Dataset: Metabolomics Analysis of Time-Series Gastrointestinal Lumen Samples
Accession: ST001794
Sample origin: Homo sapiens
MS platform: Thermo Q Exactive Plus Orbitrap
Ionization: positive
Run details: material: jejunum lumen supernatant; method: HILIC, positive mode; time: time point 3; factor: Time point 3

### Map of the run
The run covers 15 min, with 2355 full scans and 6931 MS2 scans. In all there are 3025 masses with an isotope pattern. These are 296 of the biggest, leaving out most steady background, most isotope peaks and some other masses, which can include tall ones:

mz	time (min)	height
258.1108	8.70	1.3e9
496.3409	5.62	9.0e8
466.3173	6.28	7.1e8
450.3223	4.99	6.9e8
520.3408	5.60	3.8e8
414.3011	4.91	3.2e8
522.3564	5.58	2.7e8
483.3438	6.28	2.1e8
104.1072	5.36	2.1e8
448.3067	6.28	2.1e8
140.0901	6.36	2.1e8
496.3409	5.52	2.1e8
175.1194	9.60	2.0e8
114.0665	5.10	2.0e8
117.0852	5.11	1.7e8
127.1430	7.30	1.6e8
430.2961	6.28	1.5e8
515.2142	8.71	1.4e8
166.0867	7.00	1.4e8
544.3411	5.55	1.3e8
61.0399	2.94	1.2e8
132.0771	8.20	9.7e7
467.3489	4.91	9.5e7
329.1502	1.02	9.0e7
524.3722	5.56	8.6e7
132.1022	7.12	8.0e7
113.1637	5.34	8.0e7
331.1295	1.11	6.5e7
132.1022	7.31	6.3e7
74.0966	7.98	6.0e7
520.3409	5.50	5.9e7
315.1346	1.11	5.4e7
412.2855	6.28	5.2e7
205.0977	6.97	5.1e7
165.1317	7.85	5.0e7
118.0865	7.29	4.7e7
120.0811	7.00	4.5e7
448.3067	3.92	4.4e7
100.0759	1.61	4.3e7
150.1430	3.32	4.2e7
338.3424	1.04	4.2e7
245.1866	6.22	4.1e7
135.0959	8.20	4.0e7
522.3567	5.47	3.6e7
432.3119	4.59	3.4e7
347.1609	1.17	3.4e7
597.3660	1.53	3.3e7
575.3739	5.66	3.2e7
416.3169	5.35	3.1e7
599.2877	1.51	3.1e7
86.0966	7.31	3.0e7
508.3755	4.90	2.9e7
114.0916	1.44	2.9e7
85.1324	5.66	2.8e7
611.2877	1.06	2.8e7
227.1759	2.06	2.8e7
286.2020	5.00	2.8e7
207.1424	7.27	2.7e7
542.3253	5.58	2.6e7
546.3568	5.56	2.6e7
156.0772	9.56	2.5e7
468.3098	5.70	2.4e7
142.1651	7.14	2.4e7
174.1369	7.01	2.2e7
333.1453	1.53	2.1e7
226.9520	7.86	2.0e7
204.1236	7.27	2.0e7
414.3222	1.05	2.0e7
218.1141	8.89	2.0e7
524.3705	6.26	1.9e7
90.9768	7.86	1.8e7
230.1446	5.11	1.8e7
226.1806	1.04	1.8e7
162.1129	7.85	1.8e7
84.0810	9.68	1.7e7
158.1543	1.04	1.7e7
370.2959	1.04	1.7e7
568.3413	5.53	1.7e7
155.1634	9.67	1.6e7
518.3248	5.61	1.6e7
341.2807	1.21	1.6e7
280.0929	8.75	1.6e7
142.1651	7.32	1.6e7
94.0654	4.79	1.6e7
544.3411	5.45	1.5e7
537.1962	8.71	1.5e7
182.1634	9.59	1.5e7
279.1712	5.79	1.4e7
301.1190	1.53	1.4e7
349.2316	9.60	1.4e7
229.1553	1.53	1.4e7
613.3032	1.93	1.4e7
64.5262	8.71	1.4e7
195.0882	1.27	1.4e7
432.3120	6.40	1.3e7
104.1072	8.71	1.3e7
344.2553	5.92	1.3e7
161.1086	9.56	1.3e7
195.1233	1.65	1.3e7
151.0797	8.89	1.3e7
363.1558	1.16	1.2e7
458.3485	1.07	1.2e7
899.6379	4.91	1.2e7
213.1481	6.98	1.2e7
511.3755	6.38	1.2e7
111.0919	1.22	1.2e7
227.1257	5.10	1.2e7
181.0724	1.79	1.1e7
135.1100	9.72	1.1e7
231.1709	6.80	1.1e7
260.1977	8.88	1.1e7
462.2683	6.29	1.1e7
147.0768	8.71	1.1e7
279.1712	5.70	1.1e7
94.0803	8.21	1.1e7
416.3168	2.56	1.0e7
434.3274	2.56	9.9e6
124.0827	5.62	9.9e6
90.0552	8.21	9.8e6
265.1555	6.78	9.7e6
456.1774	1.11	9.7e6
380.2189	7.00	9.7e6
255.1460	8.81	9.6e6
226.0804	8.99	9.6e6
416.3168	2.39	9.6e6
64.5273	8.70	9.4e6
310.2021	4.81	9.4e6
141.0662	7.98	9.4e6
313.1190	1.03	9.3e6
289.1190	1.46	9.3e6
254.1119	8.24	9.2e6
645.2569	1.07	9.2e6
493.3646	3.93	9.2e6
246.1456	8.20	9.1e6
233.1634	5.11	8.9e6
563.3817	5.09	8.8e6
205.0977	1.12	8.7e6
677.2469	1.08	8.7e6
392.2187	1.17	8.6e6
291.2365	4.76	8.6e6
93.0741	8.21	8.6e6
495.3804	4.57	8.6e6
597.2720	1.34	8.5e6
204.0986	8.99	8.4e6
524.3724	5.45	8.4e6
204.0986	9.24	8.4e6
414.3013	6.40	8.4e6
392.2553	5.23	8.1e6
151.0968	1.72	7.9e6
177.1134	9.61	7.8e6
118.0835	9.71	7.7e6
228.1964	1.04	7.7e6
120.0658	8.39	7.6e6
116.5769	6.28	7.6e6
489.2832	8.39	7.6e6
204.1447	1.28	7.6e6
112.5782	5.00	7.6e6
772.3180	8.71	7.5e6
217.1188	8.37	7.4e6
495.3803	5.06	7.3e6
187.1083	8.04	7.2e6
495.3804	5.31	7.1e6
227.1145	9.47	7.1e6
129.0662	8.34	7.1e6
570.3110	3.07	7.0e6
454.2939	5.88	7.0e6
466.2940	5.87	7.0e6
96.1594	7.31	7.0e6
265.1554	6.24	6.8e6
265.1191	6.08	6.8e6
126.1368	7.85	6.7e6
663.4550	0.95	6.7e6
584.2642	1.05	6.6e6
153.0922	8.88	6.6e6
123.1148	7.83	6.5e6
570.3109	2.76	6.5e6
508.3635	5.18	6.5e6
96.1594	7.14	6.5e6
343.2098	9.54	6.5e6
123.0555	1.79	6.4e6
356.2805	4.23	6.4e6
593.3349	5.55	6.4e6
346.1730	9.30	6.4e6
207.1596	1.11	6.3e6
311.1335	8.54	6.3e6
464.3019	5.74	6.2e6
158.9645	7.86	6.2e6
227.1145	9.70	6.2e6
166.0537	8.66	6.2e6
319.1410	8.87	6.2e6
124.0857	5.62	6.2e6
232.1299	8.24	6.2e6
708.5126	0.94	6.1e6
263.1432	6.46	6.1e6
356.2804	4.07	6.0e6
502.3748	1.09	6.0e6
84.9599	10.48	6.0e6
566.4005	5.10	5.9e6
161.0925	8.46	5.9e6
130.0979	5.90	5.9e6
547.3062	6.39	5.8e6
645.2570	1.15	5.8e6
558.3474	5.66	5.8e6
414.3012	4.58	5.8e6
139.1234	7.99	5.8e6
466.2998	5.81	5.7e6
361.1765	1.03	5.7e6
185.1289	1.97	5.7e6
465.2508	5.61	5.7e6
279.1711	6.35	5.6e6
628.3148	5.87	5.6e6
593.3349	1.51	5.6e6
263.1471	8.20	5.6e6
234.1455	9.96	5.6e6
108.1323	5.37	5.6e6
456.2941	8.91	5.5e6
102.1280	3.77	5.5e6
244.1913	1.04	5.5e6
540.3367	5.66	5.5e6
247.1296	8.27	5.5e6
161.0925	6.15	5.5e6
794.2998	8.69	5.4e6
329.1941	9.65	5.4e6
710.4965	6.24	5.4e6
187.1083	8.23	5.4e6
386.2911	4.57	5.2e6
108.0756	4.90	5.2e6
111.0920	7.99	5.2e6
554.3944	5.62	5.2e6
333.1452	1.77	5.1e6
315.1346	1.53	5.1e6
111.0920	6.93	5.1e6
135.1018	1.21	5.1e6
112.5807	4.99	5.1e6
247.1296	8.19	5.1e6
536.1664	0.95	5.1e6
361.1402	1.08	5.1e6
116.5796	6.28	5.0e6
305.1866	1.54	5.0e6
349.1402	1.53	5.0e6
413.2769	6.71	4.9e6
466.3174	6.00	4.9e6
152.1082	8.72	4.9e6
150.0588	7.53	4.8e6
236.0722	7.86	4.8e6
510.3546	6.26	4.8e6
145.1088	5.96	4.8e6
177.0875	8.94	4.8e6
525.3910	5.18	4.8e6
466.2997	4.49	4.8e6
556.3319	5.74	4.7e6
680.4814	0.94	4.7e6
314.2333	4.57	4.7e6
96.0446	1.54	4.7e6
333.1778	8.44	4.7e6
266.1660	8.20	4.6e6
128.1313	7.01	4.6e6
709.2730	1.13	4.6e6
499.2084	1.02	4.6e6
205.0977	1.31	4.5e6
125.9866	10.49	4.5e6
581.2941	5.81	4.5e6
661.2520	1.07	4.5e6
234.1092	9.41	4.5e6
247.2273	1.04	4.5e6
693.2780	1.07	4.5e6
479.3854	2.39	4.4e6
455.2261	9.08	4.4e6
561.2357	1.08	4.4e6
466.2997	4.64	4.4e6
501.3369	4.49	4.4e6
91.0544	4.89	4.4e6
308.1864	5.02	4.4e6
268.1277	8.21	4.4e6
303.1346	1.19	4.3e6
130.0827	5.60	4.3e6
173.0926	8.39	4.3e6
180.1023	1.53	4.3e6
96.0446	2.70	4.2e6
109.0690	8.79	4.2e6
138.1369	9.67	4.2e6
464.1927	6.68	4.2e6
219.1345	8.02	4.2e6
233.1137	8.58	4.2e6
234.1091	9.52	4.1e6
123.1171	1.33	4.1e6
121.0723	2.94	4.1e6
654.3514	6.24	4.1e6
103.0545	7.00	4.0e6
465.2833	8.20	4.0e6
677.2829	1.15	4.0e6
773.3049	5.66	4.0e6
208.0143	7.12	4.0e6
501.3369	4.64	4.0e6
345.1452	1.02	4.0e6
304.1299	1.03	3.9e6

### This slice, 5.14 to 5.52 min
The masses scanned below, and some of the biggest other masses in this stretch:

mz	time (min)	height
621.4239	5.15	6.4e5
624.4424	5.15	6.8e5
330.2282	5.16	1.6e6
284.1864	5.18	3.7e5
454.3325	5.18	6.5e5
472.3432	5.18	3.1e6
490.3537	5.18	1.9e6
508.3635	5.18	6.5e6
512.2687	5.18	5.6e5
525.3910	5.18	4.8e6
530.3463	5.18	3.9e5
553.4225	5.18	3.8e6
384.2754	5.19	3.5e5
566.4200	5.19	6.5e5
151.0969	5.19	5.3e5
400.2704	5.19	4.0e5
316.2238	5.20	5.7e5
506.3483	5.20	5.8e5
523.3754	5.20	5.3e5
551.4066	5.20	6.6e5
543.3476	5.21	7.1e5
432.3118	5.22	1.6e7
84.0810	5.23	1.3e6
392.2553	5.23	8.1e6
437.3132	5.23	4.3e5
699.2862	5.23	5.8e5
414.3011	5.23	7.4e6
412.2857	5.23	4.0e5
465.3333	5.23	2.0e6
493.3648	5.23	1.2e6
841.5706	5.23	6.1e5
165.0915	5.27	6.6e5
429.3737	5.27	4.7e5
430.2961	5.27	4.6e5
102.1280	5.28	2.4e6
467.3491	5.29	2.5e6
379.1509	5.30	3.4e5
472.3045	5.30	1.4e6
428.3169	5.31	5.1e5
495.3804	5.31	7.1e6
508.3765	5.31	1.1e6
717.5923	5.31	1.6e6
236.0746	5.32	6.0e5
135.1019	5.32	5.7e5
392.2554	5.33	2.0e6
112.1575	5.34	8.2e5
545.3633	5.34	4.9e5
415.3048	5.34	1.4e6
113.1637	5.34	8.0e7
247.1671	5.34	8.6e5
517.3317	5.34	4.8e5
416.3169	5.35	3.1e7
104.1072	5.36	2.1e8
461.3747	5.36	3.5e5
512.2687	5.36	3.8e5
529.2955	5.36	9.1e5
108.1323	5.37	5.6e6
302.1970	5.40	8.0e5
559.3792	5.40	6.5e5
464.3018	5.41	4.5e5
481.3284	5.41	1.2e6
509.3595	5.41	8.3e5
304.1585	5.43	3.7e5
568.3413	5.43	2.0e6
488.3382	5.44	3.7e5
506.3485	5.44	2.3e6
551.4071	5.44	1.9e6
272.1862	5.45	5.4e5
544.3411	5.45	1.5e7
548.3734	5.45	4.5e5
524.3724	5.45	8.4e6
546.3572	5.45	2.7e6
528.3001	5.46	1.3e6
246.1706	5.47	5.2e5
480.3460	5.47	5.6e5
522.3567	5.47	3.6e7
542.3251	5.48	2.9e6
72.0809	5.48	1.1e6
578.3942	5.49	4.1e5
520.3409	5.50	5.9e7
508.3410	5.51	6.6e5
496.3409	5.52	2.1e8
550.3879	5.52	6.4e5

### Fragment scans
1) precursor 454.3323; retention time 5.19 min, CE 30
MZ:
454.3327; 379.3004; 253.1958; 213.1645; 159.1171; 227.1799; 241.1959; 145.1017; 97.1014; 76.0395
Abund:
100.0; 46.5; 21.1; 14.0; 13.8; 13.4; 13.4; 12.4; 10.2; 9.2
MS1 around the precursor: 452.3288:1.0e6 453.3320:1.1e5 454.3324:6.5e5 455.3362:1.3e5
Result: Ion C29H44NO3+, likely [M+H-2H2O]+ of C29H47NO5; structure open. Confidence 0.80. Likely class: Steroids and steroid derivatives.
Peaks: 76.0395 C2H6NO2+; 97.1014 C7H13+; 145.1017 C11H13+; 159.1171 C12H15+; 213.1645 C16H21+; 227.1799 C17H23+; 241.1959 C18H25+; 253.1958 C19H25+; 379.3004 C27H39O+ (C2H5NO2 lost); 454.3327 precursor

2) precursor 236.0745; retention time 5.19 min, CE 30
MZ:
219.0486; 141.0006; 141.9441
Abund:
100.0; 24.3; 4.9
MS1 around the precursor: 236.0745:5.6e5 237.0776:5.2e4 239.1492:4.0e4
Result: Ion formula probably C12H14NO2S+. Confidence 0.86.
Peaks: 141.0006 C6H5O2S+ (C6H9N lost); 219.0486 C12H11O2S+ (NH3 lost)

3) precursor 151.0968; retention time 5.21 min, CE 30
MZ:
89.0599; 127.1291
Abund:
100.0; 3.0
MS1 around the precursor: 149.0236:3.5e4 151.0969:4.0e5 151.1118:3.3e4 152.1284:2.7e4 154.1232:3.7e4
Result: Ion C6H15O4+, likely [M+H]+ of C6H14O4; structure open. This scan alone may not settle the call. Confidence 0.78.
Chance of each structure for C6H14O4 [M+H]+: Triethylene glycol, OCCOCCOCCO: 0.37; something else: 0.63
Peaks: 89.0599 C4H9O2+ (C2H6O2 lost)

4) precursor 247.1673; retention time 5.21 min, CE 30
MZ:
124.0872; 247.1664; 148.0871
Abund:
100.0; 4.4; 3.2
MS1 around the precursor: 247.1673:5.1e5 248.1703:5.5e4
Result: Ion formula probably C12H19N6+. Confidence 0.74.
Peaks: 124.0872 C6H10N3+; 247.1664 precursor

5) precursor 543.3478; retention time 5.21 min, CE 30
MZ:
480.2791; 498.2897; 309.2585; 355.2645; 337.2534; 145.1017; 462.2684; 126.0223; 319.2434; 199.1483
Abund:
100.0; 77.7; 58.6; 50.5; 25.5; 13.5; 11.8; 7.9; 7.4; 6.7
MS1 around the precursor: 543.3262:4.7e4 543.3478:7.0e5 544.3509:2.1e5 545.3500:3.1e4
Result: Mass differences fit C2H7N to 498.2897. By mass alone: 145.1017 C11H13+.

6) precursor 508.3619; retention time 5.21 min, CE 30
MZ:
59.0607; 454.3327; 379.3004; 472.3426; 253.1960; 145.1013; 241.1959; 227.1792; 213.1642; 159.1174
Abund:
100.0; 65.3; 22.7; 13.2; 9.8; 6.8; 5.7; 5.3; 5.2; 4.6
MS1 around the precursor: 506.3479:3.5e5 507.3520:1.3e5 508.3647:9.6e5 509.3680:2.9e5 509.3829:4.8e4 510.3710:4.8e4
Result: By mass alone: 145.1013 C11H13+, 59.0607 C2H7N2+.

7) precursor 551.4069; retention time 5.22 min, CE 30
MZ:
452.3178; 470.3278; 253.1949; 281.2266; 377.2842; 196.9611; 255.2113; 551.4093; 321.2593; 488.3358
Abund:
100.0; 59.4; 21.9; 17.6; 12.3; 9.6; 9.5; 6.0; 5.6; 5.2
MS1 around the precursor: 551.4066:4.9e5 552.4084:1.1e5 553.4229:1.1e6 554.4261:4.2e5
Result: Ion formula probably C31H55N2O6+. This scan alone may not settle the call. Confidence 0.72.
Peaks: 253.1949 C19H25+; 255.2113 C19H27+; 281.2266 C21H29+; 452.3178 C29H42NO3+; 470.3278 C29H44NO4+; 551.4093 precursor

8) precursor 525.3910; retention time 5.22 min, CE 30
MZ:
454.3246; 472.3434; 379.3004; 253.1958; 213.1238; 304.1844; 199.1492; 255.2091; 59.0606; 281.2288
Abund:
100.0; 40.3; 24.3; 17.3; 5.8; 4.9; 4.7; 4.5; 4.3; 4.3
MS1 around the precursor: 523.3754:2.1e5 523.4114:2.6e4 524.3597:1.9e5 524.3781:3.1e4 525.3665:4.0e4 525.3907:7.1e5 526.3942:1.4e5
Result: Ion C29H53N2O6+, likely [M+NH4]+ of C29H49NO6; structure open.

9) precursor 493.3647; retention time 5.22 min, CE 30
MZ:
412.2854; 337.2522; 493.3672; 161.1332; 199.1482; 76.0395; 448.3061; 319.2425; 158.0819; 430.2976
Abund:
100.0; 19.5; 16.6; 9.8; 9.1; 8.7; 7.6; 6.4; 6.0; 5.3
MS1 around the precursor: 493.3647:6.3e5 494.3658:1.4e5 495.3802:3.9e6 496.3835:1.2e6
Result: Formula candidates: C28H49N2O5+, score 0.56. If C28H49N2O5+: fragments: 448.3061 C26H42NO5+, 412.2854 C26H38NO3+, 199.1482 C15H19+, 161.1332 C12H17+, 158.0819 C7H12NO3+, 76.0395 C2H6NO2+.

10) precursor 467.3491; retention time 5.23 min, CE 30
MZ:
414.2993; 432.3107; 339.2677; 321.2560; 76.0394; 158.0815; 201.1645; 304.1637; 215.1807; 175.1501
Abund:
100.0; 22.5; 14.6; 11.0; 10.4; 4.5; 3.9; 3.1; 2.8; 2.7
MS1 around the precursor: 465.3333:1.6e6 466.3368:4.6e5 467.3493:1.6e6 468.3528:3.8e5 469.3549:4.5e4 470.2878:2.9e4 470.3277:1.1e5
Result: Composition C26H47N2O5+; not identified further.

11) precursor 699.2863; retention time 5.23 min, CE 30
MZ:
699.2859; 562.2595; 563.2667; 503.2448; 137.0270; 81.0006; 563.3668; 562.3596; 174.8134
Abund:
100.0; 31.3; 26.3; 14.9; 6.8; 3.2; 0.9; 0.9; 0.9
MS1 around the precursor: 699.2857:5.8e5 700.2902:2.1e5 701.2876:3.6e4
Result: Formula candidates: C38H43N4O7S+, score 0.27.

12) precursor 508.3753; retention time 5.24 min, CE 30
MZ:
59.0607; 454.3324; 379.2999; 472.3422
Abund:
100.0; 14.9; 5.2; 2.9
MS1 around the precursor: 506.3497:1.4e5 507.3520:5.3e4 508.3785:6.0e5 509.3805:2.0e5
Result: Ion formula probably C28H50N3O5+. Another ion of the same compound would help confirm this. Confidence 0.80.
Peaks: 59.0607 C2H7N2+; 379.2999 C27H39O+

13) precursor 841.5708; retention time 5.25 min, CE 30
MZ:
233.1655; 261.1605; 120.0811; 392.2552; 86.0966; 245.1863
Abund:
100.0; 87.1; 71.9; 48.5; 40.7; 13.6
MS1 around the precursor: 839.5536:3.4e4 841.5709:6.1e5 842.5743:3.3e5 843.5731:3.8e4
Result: By mass alone: 120.0811 C8H10N+, 86.0966 C5H12N+. Commonly read as 120.0811 (phenylalanine immonium), 86.0966 (leucine or isoleucine immonium), though other structures fit.

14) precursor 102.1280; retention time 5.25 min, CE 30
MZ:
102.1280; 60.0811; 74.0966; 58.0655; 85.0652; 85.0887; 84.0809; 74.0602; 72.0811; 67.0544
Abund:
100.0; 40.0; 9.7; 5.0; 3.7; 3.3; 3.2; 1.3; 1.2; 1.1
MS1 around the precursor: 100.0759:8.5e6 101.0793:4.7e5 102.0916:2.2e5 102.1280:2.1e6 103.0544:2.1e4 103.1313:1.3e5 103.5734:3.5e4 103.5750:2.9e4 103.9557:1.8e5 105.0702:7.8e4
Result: Composition C6H16N+; not identified further. Confidence 0.99.
Peaks: 58.0655 C3H8N+ (C3H8 lost); 60.0811 C3H10N+ (C3H6 lost); 74.0966 C4H12N+ (C2H4 lost); 102.1280 precursor

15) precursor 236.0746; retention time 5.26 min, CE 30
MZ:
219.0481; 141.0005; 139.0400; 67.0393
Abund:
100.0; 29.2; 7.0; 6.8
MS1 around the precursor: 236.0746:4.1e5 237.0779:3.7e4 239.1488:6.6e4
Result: [M+NH4]+ of C12H10O2S, probably Diphenylsulfone, O=S(=O)(c1ccccc1)c1ccccc1. Confidence 0.89. Likely class: Benzene and substituted derivatives. This scan alone may not settle the call.
Chance of each structure for C12H10O2S [M+NH4]+: Diphenylsulfone, O=S(=O)(c1ccccc1)c1ccccc1: 0.89; something else: 0.11
Peaks: 141.0005 C6H5O2S+ (C6H9N lost); 219.0481 C12H11O2S+ (NH3 lost)

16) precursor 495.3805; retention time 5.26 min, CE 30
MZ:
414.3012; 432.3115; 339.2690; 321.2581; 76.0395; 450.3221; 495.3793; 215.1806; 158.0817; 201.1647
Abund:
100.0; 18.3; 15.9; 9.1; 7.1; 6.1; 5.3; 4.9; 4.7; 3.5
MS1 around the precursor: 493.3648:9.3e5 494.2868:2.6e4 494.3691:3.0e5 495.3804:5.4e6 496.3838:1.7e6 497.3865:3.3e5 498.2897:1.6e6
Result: Ion C28H51N2O5+, likely [M+NH4]+ of C28H47NO5; structure open. Confidence 0.74.
Chance of each structure for C28H47NO5 [M+NH4]+: CCOC(=O)CNC(=O)CCC(C)C1CCC2C3CCC4CC(O)CCC4(C)C3CC(O)C12C: 0.06; CCOC(=O)CNC(=O)CCC(C)C1CCC2C3C(O)CC4CC(O)CCC4(C)C3CCC12C: 0.06; CCOC1CCC2(C)C(C1)CC(O)C1C2CCC2(C)C(C(C)CCC(=O)NCC(=O)O)CCC12 (in silico): 0.03; something else: 0.85
Peaks: 76.0395 C2H6NO2+; 158.0817 C7H12NO3+; 215.1806 C16H23+; 414.3012 C26H40NO3+; 432.3115 C26H42NO4+; 450.3221 C26H44NO5+ (C2H7N lost); 495.3793 precursor

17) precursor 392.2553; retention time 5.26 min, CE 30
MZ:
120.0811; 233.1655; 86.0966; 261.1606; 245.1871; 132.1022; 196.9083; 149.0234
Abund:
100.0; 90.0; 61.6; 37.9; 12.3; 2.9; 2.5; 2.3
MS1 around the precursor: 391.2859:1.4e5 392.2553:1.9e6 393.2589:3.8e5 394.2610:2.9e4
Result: Composition C21H34N3O4+; not identified further. Confidence 1.00. Likely class: Polypeptides.
Peaks: 86.0966 C5H12N+; 120.0811 C8H10N+; 233.1655 C14H21N2O+; 245.1871 C12H25N2O3+; 261.1606 C15H21N2O2+

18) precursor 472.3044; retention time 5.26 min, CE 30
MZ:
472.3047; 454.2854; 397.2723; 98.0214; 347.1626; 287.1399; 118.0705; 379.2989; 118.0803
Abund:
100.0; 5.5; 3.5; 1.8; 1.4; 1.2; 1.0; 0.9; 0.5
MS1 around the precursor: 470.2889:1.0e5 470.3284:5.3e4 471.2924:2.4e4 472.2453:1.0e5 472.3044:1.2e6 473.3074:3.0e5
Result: Composition C26H43NNaO5+; not identified further. This scan alone may not settle the call.

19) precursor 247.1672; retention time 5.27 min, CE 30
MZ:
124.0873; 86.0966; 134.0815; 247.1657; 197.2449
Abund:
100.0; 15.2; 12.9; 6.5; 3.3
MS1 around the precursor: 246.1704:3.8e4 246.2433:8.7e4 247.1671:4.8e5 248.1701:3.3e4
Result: Composition C12H19N6+; not identified further. This scan alone may not settle the call. Confidence 0.98.
Peaks: 86.0966 C5H12N+; 124.0873 C6H10N3+; 247.1657 precursor

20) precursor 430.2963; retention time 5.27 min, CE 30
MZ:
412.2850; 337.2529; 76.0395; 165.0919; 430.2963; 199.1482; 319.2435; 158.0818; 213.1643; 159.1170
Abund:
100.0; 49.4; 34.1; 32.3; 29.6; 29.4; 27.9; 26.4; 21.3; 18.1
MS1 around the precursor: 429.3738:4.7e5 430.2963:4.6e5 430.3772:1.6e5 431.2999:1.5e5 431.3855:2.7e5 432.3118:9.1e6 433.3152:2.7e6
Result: Composition C26H40NO4+; not identified further. Confidence 1.00.
Peaks: 76.0395 C2H6NO2+; 158.0818 C7H12NO3+; 159.1170 C12H15+; 165.0919 C10H13O2+; 199.1482 C15H19+; 213.1643 C16H21+; 319.2435 C24H31+; 337.2529 C24H33O+ (C2H7NO3 lost); 412.2850 C26H38NO3+ (H2O lost); 430.2963 precursor

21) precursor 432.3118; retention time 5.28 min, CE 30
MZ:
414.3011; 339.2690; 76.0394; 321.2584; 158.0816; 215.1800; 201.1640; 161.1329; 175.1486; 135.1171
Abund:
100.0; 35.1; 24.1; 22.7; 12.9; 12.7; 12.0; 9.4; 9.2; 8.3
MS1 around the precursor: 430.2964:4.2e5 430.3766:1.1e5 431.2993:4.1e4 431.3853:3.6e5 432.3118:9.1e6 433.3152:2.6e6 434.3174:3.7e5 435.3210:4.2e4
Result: Composition C26H42NO4+; not identified further. Confidence 1.00. Likely class: Steroids and steroid derivatives.
Peaks: 76.0394 C2H6NO2+; 135.1171 C10H15+; 158.0816 C7H12NO3+; 161.1329 C12H17+; 175.1486 C13H19+; 201.1640 C15H21+; 215.1800 C16H23+; 321.2584 C24H33+; 339.2690 C24H35O+ (C2H7NO3 lost); 414.3011 C26H40NO3+ (H2O lost)

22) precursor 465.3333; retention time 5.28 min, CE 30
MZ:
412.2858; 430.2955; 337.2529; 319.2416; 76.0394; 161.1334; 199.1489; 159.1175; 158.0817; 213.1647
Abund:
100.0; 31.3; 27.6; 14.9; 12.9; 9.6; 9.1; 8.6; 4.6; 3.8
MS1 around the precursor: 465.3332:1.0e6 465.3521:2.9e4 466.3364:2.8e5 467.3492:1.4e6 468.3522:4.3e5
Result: Composition C26H45N2O5+; not identified further. Confidence 0.99. Likely class: Steroids and steroid derivatives.
Chance of each structure for C26H41NO5 [M+NH4]+: CC(CCC(=O)NCC(=O)O)C1CCC2C3C(O)C=C4CC(O)CCC4(C)C3CCC12C: 0.37; something else: 0.63
Peaks: 76.0394 C2H6NO2+; 158.0817 C7H12NO3+; 159.1175 C12H15+; 161.1334 C12H17+; 199.1489 C15H19+; 337.2529 C24H33O+; 412.2858 C26H38NO3+ (2 H2O + NH3 lost); 430.2955 C26H40NO4+ (H2O + NH3 lost)

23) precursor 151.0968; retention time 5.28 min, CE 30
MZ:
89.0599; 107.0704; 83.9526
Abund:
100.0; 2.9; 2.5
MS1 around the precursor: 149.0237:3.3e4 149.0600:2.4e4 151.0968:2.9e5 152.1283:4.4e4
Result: Ion C6H15O4+, likely [M+H]+ of C6H14O4; structure open. Confidence 0.88.
Chance of each structure for C6H14O4 [M+H]+: Triethylene glycol, OCCOCCOCCO: 0.41; something else: 0.59
Peaks: 89.0599 C4H9O2+ (C2H6O2 lost)

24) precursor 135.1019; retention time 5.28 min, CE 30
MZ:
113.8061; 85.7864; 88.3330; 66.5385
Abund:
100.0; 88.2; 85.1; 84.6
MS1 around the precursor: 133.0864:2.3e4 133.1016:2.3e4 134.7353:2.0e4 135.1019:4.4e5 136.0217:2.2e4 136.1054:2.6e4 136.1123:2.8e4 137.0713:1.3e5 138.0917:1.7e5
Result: Composition C6H15O3+; not identified further. This scan alone may not settle the call. Much of the strong signal is not assigned to this ion.

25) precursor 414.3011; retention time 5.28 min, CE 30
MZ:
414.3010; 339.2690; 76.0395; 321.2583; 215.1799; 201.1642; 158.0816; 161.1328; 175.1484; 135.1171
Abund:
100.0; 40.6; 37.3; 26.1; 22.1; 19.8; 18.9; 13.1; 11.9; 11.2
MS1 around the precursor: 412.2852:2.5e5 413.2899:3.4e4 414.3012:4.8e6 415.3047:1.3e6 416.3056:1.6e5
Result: Composition C26H40NO3+; not identified further. Confidence 1.00. Likely class: Steroids and steroid derivatives. Possibly formed in the source.
Peaks: 76.0395 C2H6NO2+; 135.1171 C10H15+; 158.0816 C7H12NO3+; 161.1328 C12H17+; 175.1484 C13H19+; 201.1642 C15H21+; 215.1799 C16H23+; 321.2583 C24H33+ (C2H7NO3 lost); 339.2690 C24H35O+ (C2H5NO2 lost); 414.3010 precursor

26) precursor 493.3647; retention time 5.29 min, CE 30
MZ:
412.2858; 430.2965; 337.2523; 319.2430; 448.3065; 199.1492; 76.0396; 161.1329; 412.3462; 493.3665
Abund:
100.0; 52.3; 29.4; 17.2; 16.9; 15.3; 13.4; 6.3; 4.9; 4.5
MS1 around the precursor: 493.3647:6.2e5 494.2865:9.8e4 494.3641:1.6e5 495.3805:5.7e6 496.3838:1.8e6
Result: Ion formula probably C28H49N2O5+. Confidence 0.60. Likely class: Steroids and steroid derivatives.
Peaks: 76.0396 C2H6NO2+; 161.1329 C12H17+; 199.1492 C15H19+; 412.2858 C26H38NO3+; 430.2965 C26H40NO4+; 448.3065 C26H42NO5+ (C2H7N lost); 493.3665 precursor

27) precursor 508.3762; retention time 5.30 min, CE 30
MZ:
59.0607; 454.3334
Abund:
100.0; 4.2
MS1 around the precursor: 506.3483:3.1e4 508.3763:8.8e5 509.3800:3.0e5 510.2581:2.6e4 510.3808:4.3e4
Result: Ion formula probably C28H50N3O5+. Another ion of the same compound would help confirm this. Confidence 0.79.
Peaks: 59.0607 C2H7N2+

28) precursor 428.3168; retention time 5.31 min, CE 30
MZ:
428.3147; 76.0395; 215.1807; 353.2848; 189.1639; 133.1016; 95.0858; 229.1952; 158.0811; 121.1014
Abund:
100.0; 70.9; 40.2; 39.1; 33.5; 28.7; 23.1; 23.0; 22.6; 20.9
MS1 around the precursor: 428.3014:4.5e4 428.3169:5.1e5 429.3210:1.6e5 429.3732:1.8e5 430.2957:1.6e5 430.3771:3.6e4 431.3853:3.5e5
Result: Ion C27H42NO3+, likely [M+H-2H2O]+ of C27H45NO5; structure open. Confidence 0.89.
Chance of each structure for C27H45NO5 [M+H-2H2O]+: CC(CCC(=O)NCC(=O)O)C1CCC2C3C(O)C(C)C4CC(O)CCC4(C)C3CCC12C: 0.10; CC(CCC(=O)NCC(=O)O)C1CCC2C3C(CCC12C)C1(C)CCC(O)CC1CC3(C)O (in silico): 0.03; something else: 0.87
Peaks: 76.0395 C2H6NO2+; 95.0858 C7H11+; 121.1014 C9H13+; 133.1016 C10H13+; 158.0811 C7H12NO3+; 189.1639 C14H21+; 215.1807 C16H23+; 229.1952 C17H25+; 353.2848 C25H37O+ (C2H5NO2 lost); 428.3147 precursor

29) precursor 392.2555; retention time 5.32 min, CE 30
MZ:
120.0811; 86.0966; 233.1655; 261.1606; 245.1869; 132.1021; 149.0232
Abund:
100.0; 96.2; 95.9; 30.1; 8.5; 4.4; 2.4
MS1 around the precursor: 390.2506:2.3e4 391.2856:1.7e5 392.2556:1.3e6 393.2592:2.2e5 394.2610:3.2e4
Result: [M+H]+ of C21H33N3O4; a weak lead is Phe-Leu-Ile, CCC(C)C(NC(=O)C(CC(C)C)NC(=O)C(N)Cc1ccccc1)C(=O)O or something close to it. Confidence 0.52. Likely class: Polypeptides.
Peaks: 86.0966 C5H12N+; 120.0811 C8H10N+; 132.1021 C6H14NO2+; 233.1655 C14H21N2O+; 245.1869 C12H25N2O3+; 261.1606 C15H21N2O2+

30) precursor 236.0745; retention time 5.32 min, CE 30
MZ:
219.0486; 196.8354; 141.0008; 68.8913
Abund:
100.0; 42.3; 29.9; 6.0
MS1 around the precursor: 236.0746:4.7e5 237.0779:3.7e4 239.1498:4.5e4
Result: [M+NH4]+ of C12H10O2S, probably Diphenylsulfone, O=S(=O)(c1ccccc1)c1ccccc1. Confidence 0.89. Likely class: Benzene and substituted derivatives. This scan alone may not settle the call.
Chance of each structure for C12H10O2S [M+NH4]+: Diphenylsulfone, O=S(=O)(c1ccccc1)c1ccccc1: 0.89; something else: 0.11
Peaks: 141.0008 C6H5O2S+ (C6H9N lost); 219.0486 C12H11O2S+ (NH3 lost)

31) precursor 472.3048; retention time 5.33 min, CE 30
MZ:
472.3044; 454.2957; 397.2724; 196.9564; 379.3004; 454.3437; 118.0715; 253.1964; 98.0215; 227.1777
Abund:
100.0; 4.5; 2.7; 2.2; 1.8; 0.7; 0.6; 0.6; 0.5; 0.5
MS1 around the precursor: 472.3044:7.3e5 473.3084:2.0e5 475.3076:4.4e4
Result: [M+Na]+ of C26H43NO5; best candidate, uncertain: glycodeoxycholic acid, CC(CCC(=O)NCC(=O)O)C1CCC2C3CCC4CC(O)CCC4(C)C3CC(O)C12C.

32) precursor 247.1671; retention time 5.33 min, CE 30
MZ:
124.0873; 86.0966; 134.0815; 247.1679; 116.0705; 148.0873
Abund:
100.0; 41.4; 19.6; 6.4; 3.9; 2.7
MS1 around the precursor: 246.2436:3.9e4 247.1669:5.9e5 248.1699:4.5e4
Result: Composition C12H19N6+; not identified further. This scan alone may not settle the call. Confidence 0.98.
Peaks: 86.0966 C5H12N+; 124.0873 C6H10N3+; 247.1679 precursor

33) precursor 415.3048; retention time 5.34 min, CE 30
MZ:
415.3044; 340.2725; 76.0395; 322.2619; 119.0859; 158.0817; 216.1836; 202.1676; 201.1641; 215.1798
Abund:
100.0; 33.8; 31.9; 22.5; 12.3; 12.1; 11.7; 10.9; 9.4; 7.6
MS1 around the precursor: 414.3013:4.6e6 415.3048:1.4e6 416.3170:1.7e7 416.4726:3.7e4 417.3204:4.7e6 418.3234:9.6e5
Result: Mass differences fit C2H5NO2 to 340.2725. By mass alone: 158.0817 C7H12NO3+, 119.0859 C9H11+, 76.0395 C2H6NO2+.

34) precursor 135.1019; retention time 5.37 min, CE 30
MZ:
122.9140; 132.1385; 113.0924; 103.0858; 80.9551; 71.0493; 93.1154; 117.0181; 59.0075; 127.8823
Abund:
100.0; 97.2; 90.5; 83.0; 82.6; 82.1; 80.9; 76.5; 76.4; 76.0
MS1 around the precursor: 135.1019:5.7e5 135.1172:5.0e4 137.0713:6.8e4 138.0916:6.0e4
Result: Composition C6H15O3+; not identified further. This scan alone may not settle the call. Much of the strong signal is not assigned to this ion.

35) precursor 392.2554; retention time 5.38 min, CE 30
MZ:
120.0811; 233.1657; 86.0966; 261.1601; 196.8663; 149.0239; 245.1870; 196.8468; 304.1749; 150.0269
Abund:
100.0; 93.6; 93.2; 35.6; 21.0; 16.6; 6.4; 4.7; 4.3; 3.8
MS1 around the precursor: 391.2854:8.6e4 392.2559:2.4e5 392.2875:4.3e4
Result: [M+H]+ of C21H33N3O4; a weak lead is Phe-Leu-Ile, CCC(C)C(NC(=O)C(CC(C)C)NC(=O)C(N)Cc1ccccc1)C(=O)O or something close to it. Confidence 0.52. Likely class: Polypeptides.
Peaks: 86.0966 C5H12N+; 120.0811 C8H10N+; 149.0239 C8H5O3+; 233.1657 C14H21N2O+; 245.1870 C12H25N2O3+; 261.1601 C15H21N2O2+

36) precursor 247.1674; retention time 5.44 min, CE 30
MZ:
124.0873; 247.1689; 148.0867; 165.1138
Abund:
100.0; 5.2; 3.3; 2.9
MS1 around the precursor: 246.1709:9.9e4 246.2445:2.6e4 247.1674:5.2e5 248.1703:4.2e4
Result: Ion formula probably C12H19N6+. Confidence 0.70.
Peaks: 124.0873 C6H10N3+; 247.1689 precursor

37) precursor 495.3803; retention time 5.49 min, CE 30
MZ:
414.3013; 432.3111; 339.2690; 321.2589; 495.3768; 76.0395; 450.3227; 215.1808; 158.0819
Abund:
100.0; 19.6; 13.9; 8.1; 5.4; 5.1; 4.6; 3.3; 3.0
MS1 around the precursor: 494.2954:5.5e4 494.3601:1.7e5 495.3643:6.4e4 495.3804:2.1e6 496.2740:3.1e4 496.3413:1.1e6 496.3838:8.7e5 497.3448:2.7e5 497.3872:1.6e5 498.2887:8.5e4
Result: Ion C28H51N2O5+, likely [M+NH4]+ of C28H47NO5; structure open. Confidence 0.74. Likely class: Steroids and steroid derivatives.
Chance of each structure for C28H47NO5 [M+NH4]+: CCOC(=O)CNC(=O)CCC(C)C1CCC2C3CCC4CC(O)CCC4(C)C3CC(O)C12C: 0.06; CCOC(=O)CNC(=O)CCC(C)C1CCC2C3C(O)CC4CC(O)CCC4(C)C3CCC12C: 0.06; CCOC1CCC2(C)C(C1)CC(O)C1C2CCC2(C)C(C(C)CCC(=O)NCC(=O)O)CCC12 (in silico): 0.03; something else: 0.85
Peaks: 76.0395 C2H6NO2+; 414.3013 C26H40NO3+; 432.3111 C26H42NO4+; 450.3227 C26H44NO5+ (C2H7N lost); 495.3768 precursor

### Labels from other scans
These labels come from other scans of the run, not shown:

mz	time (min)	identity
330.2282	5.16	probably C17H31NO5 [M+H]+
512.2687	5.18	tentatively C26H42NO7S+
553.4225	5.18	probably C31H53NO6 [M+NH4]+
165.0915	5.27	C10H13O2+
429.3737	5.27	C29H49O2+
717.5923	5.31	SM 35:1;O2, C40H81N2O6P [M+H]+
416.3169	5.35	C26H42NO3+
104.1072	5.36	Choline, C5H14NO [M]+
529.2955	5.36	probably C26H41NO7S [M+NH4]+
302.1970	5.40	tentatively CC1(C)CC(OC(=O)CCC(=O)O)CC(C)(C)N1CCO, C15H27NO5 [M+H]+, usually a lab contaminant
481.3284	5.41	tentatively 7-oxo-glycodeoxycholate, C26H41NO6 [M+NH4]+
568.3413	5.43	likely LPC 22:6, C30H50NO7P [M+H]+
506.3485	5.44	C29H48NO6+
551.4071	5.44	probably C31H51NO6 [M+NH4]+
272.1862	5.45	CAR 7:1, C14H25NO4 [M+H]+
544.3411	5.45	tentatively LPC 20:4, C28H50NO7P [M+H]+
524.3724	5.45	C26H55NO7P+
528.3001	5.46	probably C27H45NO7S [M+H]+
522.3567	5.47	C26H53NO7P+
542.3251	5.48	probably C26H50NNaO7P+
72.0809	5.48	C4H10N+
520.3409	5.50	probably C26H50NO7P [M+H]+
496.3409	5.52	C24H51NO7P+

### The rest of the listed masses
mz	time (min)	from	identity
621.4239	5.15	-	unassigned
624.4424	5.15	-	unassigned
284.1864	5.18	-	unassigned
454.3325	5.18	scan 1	probably C29H47NO5 [M+H-2H2O]+
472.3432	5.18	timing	probably [M+H-2H2O]+ of the molecule that gives 525.3910 (C29H49NO6)
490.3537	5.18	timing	probably [M+H-H2O]+ of the molecule that gives 525.3910 (C29H49NO6)
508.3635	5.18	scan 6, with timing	probably [M+H]+ of the molecule that gives 525.3910 (C29H49NO6)
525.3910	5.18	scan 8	probably C29H49NO6 [M+NH4]+
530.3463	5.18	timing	probably [M+Na]+ of the molecule that gives 525.3910 (C29H49NO6)
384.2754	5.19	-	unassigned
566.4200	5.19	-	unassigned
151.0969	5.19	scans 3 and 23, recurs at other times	probably C6H14O4 [M+H]+ (perhaps background, or a peak's tail)
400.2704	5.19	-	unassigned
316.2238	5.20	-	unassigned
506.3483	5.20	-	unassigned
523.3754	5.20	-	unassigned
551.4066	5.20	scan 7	tentatively C31H55N2O6+
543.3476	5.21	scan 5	unassigned
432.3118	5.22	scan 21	C26H42NO4+
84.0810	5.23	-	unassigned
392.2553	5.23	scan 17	C21H34N3O4+
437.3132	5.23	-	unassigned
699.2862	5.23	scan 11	unassigned
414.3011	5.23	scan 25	C26H40NO3+
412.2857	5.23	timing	probably an in-source fragment of the molecule that gives 465.3333 (C26H45N2O5+)
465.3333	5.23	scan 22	C26H45N2O5+
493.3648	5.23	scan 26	tentatively C28H49N2O5+
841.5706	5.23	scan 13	unassigned
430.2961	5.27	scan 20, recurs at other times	C26H40NO4+ (perhaps background, or a peak's tail)
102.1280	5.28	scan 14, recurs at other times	C6H16N+ (perhaps background, or a peak's tail)
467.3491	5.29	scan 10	probably C26H47N2O5+
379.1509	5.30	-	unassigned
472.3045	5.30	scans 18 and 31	tentatively glycodeoxycholic acid, C26H43NO5 [M+Na]+
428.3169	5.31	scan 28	probably C27H45NO5 [M+H-2H2O]+
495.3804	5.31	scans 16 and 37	probably C28H47NO5 [M+NH4]+
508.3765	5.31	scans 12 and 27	tentatively C28H50N3O5+
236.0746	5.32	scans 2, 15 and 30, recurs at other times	likely Diphenylsulfone, C12H10O2S [M+NH4]+, usually a lab contaminant (perhaps background, or a peak's tail)
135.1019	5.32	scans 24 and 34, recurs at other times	probably C6H15O3+ (the spectrum may be mixed) (perhaps background, or a peak's tail)
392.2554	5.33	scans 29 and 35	tentatively Phe-Leu-Ile or an isomer, C21H33N3O4 [M+H]+
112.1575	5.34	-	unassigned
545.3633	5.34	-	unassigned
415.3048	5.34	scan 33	unassigned
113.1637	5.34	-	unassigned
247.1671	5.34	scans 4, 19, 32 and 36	tentatively C12H19N6+
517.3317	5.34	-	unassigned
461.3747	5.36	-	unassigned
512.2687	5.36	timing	probably [M+H]+ of the molecule that gives 529.2955 (C26H41NO7S)
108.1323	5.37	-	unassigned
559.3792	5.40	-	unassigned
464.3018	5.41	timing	probably [M+H]+ of the molecule that gives 481.3284 (tentatively 7-oxo-glycodeoxycholate)
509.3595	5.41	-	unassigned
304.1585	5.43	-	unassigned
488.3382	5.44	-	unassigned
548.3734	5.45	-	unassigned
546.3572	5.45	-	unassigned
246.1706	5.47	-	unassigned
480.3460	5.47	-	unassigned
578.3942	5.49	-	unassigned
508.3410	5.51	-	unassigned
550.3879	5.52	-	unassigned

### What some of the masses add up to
- At 5.18 min, 5 masses probably come from one molecule, C29H49NO6: 525.3910 [M+NH4]+, 508.3635 [M+H]+, 530.3463 [M+Na]+, 490.3537 [M+H-H2O]+ and 472.3432 [M+H-2H2O]+.
- At 5.36 min, 2 masses probably come from one molecule, C26H41NO7S: 529.2955 [M+NH4]+ and 512.2687 [M+H]+.
- At 5.41 min, 2 masses probably come from one molecule, tentatively 7-oxo-glycodeoxycholate (C26H41NO6): 481.3284 [M+NH4]+ and 464.3018 [M+H]+.